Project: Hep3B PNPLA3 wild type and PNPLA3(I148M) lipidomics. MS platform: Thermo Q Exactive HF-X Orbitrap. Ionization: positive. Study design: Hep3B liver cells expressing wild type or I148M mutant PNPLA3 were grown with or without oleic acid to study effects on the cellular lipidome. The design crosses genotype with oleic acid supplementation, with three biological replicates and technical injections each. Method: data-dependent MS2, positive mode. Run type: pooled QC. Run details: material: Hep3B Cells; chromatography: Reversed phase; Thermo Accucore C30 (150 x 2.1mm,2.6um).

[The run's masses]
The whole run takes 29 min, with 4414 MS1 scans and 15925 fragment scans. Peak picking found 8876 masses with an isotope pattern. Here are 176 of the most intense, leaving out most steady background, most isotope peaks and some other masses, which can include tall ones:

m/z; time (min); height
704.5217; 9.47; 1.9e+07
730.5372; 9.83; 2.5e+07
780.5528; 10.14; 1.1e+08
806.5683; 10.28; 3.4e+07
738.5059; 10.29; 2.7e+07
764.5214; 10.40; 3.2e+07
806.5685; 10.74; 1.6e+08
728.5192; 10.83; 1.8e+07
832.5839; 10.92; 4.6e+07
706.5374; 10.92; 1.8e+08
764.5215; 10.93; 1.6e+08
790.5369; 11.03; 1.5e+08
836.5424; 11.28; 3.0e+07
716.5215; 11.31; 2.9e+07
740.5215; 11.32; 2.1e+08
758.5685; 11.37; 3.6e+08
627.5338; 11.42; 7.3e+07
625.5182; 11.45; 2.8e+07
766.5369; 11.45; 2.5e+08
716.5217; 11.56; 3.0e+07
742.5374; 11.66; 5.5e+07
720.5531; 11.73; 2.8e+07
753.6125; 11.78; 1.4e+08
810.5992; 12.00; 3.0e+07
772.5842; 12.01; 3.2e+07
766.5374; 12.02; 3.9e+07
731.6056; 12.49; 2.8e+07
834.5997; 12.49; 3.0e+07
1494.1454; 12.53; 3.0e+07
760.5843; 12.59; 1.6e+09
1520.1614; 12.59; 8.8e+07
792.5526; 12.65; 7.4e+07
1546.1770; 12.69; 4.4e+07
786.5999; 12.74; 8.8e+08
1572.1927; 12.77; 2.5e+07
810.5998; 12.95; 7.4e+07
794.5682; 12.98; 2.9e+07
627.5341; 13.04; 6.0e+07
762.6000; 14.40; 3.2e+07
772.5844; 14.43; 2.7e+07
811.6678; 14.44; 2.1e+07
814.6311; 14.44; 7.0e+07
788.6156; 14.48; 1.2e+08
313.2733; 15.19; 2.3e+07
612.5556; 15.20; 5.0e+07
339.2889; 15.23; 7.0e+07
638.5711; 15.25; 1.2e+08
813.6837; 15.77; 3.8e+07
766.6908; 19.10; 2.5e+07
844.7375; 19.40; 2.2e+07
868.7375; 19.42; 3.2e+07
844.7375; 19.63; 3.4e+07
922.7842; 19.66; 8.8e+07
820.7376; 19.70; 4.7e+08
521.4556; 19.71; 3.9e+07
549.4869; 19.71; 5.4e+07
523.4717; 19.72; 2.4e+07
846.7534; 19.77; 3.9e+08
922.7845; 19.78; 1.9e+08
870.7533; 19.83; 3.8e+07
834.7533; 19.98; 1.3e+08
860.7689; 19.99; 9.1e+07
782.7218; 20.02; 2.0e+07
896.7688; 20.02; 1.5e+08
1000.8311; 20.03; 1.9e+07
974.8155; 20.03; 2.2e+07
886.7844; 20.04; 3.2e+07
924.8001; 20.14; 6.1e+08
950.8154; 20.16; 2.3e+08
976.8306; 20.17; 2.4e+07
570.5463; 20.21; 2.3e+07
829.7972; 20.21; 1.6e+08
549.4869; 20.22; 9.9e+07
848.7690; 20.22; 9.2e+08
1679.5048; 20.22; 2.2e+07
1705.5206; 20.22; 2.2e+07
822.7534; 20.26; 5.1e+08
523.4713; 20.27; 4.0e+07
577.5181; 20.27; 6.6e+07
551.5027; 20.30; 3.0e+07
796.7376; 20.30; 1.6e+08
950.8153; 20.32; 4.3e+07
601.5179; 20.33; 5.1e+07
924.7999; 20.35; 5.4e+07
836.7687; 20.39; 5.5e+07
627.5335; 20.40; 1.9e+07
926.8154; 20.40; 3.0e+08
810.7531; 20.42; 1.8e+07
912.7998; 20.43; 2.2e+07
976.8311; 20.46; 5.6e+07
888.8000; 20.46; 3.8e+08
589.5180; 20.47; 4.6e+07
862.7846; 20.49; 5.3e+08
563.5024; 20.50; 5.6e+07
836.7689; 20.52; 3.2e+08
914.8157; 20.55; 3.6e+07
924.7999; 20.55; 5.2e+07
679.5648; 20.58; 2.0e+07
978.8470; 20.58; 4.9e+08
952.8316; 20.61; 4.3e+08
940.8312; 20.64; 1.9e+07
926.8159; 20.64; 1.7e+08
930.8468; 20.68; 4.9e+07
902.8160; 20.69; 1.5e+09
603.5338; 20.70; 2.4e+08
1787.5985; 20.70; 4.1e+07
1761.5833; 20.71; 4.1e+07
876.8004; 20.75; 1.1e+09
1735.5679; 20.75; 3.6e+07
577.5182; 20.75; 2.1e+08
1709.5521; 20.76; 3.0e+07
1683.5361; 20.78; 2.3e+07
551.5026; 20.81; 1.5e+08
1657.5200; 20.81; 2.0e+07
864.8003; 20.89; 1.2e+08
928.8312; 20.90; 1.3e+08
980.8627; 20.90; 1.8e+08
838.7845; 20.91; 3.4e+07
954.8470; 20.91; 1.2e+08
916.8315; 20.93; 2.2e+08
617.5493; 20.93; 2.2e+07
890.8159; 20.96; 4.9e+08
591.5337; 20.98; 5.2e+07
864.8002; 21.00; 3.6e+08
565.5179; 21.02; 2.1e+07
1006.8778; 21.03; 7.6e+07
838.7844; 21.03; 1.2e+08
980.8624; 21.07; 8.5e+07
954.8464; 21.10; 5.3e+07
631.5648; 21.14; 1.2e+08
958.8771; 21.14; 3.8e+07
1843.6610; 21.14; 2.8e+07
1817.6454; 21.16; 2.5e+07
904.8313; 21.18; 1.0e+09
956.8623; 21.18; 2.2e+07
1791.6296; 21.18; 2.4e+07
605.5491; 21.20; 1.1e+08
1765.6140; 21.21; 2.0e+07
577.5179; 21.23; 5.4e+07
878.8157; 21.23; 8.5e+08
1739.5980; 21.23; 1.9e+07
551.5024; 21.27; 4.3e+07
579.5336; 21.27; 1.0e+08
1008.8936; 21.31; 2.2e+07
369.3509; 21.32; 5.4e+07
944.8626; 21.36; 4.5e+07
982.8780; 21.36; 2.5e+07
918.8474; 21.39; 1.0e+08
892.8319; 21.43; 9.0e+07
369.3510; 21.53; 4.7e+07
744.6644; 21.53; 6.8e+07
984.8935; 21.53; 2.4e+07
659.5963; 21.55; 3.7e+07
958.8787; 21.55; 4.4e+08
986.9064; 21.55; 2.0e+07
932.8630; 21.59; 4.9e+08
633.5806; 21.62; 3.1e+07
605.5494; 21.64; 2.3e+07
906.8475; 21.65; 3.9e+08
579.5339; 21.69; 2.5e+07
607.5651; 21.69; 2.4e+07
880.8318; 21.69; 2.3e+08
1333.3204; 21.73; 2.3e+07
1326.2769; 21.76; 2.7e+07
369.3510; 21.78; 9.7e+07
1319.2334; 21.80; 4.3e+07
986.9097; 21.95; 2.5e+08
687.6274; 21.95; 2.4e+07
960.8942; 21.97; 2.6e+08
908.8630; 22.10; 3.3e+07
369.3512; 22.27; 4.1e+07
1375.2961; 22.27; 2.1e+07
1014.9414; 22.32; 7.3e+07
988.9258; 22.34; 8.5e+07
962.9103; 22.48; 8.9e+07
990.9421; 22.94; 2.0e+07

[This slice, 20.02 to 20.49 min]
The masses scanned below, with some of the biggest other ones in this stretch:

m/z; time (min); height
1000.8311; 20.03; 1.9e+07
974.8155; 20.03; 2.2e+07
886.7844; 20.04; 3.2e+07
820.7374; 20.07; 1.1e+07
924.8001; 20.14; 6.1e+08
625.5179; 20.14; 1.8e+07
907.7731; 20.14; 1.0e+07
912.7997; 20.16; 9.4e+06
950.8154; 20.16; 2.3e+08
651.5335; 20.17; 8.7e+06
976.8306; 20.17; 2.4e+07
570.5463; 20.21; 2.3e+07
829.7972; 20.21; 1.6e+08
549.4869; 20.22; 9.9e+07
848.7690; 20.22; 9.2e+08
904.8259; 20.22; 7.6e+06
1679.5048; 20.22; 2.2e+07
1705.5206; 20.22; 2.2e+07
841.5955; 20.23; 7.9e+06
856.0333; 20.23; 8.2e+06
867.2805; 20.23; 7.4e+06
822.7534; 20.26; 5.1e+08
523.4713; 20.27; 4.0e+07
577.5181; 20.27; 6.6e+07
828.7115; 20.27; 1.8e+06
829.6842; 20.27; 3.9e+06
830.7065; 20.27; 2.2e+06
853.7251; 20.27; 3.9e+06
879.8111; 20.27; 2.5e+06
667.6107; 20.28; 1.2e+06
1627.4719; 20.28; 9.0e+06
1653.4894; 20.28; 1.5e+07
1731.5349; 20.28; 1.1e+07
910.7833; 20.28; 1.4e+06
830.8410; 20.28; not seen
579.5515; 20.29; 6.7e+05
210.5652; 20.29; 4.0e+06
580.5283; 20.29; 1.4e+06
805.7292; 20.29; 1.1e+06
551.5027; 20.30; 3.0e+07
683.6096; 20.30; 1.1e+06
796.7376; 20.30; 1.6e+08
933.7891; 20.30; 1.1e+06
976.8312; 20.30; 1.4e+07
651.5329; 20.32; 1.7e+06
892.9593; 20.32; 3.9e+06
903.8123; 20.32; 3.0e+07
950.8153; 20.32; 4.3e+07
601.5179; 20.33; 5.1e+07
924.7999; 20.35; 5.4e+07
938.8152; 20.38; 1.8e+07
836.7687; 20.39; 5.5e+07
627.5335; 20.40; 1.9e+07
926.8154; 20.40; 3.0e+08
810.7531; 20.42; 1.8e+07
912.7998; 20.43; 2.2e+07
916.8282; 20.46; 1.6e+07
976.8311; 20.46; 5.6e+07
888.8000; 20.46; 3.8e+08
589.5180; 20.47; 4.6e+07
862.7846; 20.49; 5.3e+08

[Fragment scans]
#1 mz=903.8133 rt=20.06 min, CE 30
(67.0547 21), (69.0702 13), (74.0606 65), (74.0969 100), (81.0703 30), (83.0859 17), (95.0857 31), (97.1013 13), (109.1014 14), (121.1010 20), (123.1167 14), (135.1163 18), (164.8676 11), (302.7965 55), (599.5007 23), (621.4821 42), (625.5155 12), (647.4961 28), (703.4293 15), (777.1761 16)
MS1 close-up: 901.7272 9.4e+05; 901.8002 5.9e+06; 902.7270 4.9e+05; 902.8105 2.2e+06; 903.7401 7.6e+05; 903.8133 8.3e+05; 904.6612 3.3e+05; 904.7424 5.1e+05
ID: Best ion formula, uncertain: C56H107N2O6+. Another ion of the same compound would help confirm this.
Fragment ions: 625.5155: C36H69N2O6+; 599.5007: C34H67N2O6+; 135.1163: C10H15+; 123.1167: C9H15+; 121.1010: C9H13+; 109.1014: C8H13+; 97.1013: C7H13+; 95.0857: C7H11+; 83.0859: C6H11+; 81.0703: C6H9+; 74.0969: C4H12N+; 74.0606: C3H8NO+; 69.0702: C5H9+; 67.0547: C5H7+

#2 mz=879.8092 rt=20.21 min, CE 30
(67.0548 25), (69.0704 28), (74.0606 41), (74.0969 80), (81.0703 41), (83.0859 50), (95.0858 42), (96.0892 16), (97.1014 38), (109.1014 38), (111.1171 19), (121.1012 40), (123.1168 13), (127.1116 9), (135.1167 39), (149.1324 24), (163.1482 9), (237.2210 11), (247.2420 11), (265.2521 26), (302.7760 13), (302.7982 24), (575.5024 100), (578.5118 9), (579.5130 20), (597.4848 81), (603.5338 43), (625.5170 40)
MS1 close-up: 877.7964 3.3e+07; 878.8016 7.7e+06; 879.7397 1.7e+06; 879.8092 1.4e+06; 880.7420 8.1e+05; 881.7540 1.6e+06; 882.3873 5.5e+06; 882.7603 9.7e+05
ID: Best ion formula, uncertain: C54H107N2O6+. Another ion of the same compound would help confirm this. The spectrum may be mixed.
Fragment ions: 625.5170: C36H69N2O6+; 603.5338: C34H71N2O6+; 597.4848: C34H65N2O6+; 247.2420: C18H31+; 237.2210: C16H29O+; 163.1482: C12H19+; 149.1324: C11H17+; 135.1167: C10H15+; 127.1116: C8H15O+; 123.1168: C9H15+; 121.1012: C9H13+; 111.1171: C8H15+; 109.1014: C8H13+; 97.1014: C7H13+; 95.0858: C7H11+; 83.0859: C6H11+; 81.0703: C6H9+; 74.0969: C4H12N+; 74.0606: C3H8NO+; 69.0704: C5H9+; 67.0548: C5H7+

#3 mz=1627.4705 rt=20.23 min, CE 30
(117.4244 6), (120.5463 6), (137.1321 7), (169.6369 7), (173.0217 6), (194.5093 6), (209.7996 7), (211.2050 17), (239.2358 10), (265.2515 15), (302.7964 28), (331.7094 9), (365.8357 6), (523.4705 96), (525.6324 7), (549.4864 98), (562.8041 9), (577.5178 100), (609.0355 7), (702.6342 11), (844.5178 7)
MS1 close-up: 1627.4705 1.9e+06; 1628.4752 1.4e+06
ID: The ion is C102H196NO12+. Another ion of the same compound would help confirm this. Much of the strong signal is not assigned to this ion.

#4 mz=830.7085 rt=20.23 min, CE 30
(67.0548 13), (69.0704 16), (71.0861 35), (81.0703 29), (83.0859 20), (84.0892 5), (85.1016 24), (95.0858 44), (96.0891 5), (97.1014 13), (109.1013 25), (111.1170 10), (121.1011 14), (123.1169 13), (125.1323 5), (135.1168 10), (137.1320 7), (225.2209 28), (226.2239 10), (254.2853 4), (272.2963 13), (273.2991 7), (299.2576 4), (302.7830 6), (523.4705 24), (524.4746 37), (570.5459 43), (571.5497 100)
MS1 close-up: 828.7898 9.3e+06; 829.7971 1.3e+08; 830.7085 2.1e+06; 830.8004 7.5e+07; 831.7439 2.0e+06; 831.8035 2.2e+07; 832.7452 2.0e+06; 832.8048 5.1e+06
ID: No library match. No formula scored well. The spectrum may be mixed.

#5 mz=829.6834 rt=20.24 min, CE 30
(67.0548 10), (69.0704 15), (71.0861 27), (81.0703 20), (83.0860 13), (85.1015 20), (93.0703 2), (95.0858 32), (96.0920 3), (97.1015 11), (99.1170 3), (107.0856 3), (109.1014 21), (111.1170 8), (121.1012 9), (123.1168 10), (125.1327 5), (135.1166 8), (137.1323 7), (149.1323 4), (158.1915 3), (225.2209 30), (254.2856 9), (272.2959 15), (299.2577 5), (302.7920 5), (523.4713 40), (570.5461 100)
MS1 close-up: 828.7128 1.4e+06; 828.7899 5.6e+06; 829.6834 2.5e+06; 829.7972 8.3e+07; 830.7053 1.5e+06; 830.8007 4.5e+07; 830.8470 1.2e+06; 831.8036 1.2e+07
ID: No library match. No formula scored well. The spectrum may be mixed.

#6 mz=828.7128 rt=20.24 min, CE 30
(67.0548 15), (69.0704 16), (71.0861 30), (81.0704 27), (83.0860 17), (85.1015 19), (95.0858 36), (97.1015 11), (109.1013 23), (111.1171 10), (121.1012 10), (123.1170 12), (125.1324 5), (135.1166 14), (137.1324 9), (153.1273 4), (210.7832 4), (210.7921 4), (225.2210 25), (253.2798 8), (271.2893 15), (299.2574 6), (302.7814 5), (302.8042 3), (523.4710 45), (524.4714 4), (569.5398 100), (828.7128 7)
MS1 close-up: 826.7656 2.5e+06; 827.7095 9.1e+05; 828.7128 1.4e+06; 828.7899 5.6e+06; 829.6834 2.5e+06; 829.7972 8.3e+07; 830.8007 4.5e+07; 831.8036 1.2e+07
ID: The ion is C51H96NaO6+. Class: Glycerolipids. What was isolated is the M+1 isotope of that ion. The spectrum may be mixed.

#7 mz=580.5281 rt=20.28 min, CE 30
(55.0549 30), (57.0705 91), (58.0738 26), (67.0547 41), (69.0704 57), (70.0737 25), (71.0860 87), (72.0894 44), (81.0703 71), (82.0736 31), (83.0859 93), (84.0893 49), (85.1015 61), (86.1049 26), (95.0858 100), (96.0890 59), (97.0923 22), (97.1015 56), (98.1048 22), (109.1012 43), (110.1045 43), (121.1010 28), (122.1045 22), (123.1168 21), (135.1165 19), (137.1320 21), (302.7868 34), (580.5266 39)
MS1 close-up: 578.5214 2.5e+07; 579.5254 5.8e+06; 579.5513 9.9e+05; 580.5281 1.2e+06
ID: Best ion formula, uncertain: C36H70NO4+. Another ion of the same compound would help confirm this.
Fragment ions: 580.5266: C36H70NO4+ (precursor); 137.1320: C10H17+; 135.1165: C10H15+; 123.1168: C9H15+; 121.1010: C9H13+; 109.1012: C8H13+; 97.1015: C7H13+; 95.0858: C7H11+; 85.1015: C6H13+; 83.0859: C6H11+; 81.0703: C6H9+; 71.0860: C5H11+; 69.0704: C5H9+; 67.0547: C5H7+; 57.0705: C4H9+; 55.0549: C4H7+

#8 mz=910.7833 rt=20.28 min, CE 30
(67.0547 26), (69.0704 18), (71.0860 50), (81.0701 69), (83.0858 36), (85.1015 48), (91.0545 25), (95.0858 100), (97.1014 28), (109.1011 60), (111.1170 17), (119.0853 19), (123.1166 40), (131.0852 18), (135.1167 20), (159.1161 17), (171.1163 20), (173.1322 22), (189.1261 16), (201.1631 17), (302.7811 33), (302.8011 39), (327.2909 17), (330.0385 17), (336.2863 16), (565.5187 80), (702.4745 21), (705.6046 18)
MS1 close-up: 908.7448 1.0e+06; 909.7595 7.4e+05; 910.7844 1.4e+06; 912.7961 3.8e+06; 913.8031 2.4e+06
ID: Best ion formula, uncertain: C58H104NO6+.
Fragment ions: 705.6046: C44H81O6+; 565.5187: C36H69O4+; 327.2909: C20H39O3+; 173.1322: C13H17+; 171.1163: C13H15+; 135.1167: C10H15+; 131.0852: C10H11+; 123.1166: C9H15+; 119.0853: C9H11+; 111.1170: C8H15+; 109.1011: C8H13+; 97.1014: C7H13+; 95.0858: C7H11+; 91.0545: C7H7+; 85.1015: C6H13+; 83.0858: C6H11+; 81.0701: C6H9+; 71.0860: C5H11+; 69.0704: C5H9+; 67.0547: C5H7+

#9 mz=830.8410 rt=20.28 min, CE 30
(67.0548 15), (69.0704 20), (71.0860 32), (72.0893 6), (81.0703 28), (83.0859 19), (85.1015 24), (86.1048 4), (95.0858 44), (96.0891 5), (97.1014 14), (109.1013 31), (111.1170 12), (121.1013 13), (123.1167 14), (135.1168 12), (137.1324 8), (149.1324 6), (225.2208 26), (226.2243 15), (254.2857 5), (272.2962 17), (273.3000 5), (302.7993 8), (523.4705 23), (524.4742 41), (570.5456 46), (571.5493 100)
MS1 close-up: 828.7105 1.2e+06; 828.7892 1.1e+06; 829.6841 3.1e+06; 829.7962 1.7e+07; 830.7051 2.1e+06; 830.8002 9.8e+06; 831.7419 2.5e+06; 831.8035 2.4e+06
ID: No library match. No formula scored well.

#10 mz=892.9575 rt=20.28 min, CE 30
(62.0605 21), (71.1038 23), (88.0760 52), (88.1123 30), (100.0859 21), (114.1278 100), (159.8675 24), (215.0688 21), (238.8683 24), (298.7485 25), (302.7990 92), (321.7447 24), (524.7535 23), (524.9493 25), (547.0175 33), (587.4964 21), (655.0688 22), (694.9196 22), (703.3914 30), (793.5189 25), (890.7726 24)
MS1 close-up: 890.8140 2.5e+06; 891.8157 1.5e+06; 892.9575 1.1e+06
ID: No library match. No formula scored well.

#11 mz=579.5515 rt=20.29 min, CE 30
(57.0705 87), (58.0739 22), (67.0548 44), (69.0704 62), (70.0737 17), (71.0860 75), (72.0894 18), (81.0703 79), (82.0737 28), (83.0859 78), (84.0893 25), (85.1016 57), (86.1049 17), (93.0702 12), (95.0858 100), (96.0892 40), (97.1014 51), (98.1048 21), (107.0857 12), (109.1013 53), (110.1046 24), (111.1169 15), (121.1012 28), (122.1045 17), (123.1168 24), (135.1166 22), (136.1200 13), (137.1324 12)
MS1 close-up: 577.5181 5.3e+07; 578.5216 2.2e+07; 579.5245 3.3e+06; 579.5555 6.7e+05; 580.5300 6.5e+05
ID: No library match. No formula scored well. The spectrum may be mixed.

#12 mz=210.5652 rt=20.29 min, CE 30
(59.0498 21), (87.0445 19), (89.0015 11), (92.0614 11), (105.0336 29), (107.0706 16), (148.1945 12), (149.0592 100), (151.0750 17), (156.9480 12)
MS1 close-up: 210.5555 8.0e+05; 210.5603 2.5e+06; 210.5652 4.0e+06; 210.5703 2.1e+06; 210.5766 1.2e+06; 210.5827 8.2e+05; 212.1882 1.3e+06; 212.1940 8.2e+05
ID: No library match. No formula scored well. The spectrum may be mixed.

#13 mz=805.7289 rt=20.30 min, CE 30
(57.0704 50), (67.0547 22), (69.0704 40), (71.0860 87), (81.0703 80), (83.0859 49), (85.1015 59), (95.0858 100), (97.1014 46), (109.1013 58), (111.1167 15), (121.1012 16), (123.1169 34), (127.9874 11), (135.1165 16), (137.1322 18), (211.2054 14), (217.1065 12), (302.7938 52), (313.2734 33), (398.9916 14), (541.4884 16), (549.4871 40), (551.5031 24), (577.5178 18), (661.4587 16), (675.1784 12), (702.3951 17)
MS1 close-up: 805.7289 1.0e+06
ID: Best ion formula, uncertain: C51H97O6+.
Fragment ions: 551.5031: C35H67O4+; 313.2734: C19H37O3+; 211.2054: C14H27O+; 137.1322: C10H17+; 135.1165: C10H15+; 123.1169: C9H15+; 121.1012: C9H13+; 111.1167: C8H15+; 109.1013: C8H13+; 97.1014: C7H13+; 95.0858: C7H11+; 85.1015: C6H13+; 83.0859: C6H11+; 81.0703: C6H9+; 71.0860: C5H11+; 69.0704: C5H9+; 67.0547: C5H7+; 57.0704: C4H9+

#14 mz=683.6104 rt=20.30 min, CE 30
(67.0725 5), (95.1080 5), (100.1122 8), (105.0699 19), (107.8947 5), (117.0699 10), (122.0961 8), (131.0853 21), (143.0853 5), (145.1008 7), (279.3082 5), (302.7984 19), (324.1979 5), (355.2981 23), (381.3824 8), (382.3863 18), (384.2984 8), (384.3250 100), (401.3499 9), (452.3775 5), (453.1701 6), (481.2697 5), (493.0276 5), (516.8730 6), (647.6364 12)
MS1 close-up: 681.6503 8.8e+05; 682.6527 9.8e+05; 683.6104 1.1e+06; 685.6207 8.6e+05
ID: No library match. No formula scored well. Precursor loses HCl to 647.6364.

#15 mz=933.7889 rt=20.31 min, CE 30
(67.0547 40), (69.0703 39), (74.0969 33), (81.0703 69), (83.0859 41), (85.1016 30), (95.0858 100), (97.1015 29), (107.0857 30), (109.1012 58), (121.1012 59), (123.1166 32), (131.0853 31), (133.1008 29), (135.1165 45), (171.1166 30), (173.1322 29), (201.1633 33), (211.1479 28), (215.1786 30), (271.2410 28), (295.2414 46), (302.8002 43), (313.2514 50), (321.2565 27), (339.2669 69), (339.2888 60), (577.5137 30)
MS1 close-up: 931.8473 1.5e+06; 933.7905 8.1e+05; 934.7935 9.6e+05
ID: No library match. No formula scored well.

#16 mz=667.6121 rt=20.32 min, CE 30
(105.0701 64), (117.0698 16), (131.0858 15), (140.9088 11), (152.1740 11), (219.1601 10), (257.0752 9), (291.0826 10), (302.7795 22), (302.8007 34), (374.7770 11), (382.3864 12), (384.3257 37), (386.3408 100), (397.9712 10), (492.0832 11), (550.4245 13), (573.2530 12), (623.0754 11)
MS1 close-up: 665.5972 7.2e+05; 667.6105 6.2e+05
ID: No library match. No formula scored well.

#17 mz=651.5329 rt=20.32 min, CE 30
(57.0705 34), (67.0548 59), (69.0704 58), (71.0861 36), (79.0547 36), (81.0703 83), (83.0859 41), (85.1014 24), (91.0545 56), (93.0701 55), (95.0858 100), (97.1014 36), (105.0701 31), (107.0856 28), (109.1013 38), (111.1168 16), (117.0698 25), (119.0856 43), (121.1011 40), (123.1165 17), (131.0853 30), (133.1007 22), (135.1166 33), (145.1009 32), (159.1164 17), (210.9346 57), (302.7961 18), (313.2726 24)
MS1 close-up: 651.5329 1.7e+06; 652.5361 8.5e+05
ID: Best ion formula, uncertain: C43H71O4+.
Fragment ions: 159.1164: C12H15+; 145.1009: C11H13+; 135.1166: C10H15+; 133.1007: C10H13+; 131.0853: C10H11+; 123.1165: C9H15+; 121.1011: C9H13+; 119.0856: C9H11+; 117.0698: C9H9+; 111.1168: C8H15+; 109.1013: C8H13+; 107.0856: C8H11+; 105.0701: C8H9+; 97.1014: C7H13+; 95.0858: C7H11+; 93.0701: C7H9+; 91.0545: C7H7+; 85.1014: C6H13+; 83.0859: C6H11+; 81.0703: C6H9+; 79.0547: C6H7+; 71.0861: C5H11+; 69.0704: C5H9+; 67.0548: C5H7+; 57.0705: C4H9+

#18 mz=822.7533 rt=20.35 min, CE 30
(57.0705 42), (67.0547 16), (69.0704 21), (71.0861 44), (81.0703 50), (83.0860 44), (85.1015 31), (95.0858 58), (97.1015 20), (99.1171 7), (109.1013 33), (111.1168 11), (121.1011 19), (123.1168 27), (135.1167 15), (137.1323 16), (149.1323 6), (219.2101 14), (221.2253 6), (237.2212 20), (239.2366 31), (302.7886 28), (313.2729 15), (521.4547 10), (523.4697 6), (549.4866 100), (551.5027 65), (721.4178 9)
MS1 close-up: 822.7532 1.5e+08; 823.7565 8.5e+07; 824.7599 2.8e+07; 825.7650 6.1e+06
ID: Lipid: TG 48:1 (C51H96O6, [M+NH4]+).
Fragment ions: 239.2366: C16H31O+; 237.2212: C16H29O+; 149.1323: C11H17+; 137.1323: C10H17+; 135.1167: C10H15+; 123.1168: C9H15+; 121.1011: C9H13+; 111.1168: C8H15+; 109.1013: C8H13+; 99.1171: C7H15+; 97.1015: C7H13+; 95.0858: C7H11+; 85.1015: C6H13+; 83.0860: C6H11+; 81.0703: C6H9+; 71.0861: C5H11+; 69.0704: C5H9+; 67.0547: C5H7+; 57.0705: C4H9+

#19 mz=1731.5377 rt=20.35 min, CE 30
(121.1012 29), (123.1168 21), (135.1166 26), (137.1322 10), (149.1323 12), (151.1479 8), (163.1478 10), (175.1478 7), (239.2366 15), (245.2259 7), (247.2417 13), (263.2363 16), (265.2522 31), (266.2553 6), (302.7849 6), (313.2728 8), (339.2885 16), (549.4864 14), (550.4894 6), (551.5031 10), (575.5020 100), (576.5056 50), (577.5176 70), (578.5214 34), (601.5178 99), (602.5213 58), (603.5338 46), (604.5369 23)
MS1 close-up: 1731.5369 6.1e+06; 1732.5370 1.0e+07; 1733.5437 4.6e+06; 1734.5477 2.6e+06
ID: Best ion formula, uncertain: C110H204NO12+. Another ion of the same compound would help confirm this. Much of the strong signal is not assigned to this ion.

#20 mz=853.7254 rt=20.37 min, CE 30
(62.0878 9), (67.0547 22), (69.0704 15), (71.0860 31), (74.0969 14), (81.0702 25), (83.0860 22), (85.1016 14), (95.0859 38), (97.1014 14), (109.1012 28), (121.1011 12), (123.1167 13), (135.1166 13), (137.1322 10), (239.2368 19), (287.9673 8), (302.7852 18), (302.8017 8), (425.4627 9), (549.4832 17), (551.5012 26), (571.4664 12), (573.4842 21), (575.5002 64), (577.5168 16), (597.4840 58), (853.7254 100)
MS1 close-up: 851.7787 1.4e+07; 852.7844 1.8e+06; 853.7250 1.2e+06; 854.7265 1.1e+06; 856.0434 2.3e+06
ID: Best ion formula, uncertain: C53H98NaO6+. Class: Glycerolipids.
Fragment ions: 853.7254: C53H98NaO6+ (precursor); 577.5168: C35H70NaO4+; 551.5012: C33H68NaO4+; 239.2368: C16H31O+; 137.1322: C10H17+; 135.1166: C10H15+; 123.1167: C9H15+; 121.1011: C9H13+; 109.1012: C8H13+; 97.1014: C7H13+; 95.0859: C7H11+; 85.1016: C6H13+; 83.0860: C6H11+; 81.0702: C6H9+; 71.0860: C5H11+; 69.0704: C5H9+; 67.0547: C5H7+

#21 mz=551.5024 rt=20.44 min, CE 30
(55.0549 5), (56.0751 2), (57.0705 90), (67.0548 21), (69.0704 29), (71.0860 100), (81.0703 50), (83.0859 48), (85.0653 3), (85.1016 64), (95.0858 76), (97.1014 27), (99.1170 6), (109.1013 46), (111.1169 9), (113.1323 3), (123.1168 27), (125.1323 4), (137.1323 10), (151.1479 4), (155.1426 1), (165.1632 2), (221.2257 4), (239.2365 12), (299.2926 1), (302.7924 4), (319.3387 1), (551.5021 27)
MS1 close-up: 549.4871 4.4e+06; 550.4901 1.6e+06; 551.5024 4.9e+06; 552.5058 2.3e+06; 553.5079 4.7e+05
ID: Best ion formula, uncertain: C35H67O4+.
Fragment ions: 551.5021: C35H67O4+ (precursor); 239.2365: C16H31O+; 137.1323: C10H17+; 125.1323: C9H17+; 123.1168: C9H15+; 111.1169: C8H15+; 109.1013: C8H13+; 99.1170: C7H15+; 97.1014: C7H13+; 95.0858: C7H11+; 85.1016: C6H13+; 83.0859: C6H11+; 81.0703: C6H9+; 71.0860: C5H11+; 69.0704: C5H9+; 67.0548: C5H7+; 57.0705: C4H9+; 55.0549: C4H7+

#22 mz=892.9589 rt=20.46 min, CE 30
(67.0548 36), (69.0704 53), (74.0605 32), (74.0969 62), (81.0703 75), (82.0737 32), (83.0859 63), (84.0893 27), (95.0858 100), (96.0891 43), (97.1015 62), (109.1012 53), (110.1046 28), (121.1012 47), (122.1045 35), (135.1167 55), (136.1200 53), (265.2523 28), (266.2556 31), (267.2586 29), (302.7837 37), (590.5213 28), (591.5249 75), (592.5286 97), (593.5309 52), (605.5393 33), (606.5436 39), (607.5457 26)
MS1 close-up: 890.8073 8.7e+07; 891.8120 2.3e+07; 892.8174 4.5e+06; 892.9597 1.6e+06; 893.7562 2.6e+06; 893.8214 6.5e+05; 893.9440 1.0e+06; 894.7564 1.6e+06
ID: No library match. No formula scored well. The spectrum may be mixed.

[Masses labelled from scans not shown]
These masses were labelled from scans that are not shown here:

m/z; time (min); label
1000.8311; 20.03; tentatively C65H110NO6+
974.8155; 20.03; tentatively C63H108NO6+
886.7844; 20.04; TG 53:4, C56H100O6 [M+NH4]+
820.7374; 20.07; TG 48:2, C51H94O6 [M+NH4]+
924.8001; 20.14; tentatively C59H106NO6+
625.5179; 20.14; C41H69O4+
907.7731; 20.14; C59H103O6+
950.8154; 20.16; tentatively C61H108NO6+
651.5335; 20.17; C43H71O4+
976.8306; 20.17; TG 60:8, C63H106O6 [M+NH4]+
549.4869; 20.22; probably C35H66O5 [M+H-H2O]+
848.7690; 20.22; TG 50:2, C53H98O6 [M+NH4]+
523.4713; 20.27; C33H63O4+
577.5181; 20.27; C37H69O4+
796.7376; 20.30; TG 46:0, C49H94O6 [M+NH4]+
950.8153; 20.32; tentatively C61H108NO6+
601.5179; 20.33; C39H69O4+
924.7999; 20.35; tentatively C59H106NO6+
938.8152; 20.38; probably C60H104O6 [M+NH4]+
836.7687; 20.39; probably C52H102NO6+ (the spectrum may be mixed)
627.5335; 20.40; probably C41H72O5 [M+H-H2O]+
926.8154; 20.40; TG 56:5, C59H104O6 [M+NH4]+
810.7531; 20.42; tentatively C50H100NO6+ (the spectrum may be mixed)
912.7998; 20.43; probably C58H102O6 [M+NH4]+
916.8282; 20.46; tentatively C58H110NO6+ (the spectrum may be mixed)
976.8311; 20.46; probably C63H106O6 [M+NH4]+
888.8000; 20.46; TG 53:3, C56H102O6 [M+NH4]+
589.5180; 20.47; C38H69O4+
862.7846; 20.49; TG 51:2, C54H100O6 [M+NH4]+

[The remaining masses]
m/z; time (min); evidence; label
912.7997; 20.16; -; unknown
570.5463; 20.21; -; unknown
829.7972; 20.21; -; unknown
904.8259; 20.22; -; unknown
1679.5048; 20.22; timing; probably [2M+NH4]+ of the molecule that gives 848.7690 (TG 50:2)
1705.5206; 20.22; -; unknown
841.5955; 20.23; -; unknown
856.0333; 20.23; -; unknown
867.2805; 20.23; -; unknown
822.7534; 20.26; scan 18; TG 48:1, C51H96O6 [M+NH4]+
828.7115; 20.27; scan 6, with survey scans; probably an isotope peak of 827.7090
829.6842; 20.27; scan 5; unknown
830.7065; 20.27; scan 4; unknown
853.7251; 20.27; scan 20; tentatively C53H98NaO6+
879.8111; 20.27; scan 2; tentatively C54H107N2O6+ (the spectrum may be mixed)
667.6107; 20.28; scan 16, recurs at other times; unknown (perhaps background, or a peak's tail)
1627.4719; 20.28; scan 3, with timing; probably [2M+NH4]+ of the molecule that gives 822.7534 (TG 48:1)
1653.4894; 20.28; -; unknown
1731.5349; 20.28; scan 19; tentatively C110H204NO12+ (the spectrum may be mixed)
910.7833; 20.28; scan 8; tentatively C58H104NO6+
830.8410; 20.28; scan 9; unknown
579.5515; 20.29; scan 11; unknown
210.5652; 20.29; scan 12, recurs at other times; unknown (perhaps background, or a peak's tail)
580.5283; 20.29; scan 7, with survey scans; probably an isotope peak of 577.5181, and not the ion that its scan alone suggests
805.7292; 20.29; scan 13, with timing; probably [M+H]+ of the molecule that gives 822.7534 (TG 48:1)
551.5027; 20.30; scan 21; tentatively C35H67O4+
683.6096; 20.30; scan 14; unknown
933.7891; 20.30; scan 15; unknown
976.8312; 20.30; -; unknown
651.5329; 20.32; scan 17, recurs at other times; tentatively C43H71O4+ (perhaps background, or a peak's tail)
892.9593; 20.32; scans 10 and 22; unknown
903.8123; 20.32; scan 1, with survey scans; probably an isotope peak of 900.8000, and not the ion that its scan alone suggests

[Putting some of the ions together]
- At 20.22 min, 2 masses probably come from one molecule, TG 50:2 (C53H98O6): 848.7690 [M+NH4]+ and 1679.5048 [2M+NH4]+.
- At 20.26 min, 3 masses probably come from one molecule, TG 48:1 (C51H96O6): 822.7534 [M+NH4]+, 805.7292 [M+H]+ and 1627.4719 [2M+NH4]+.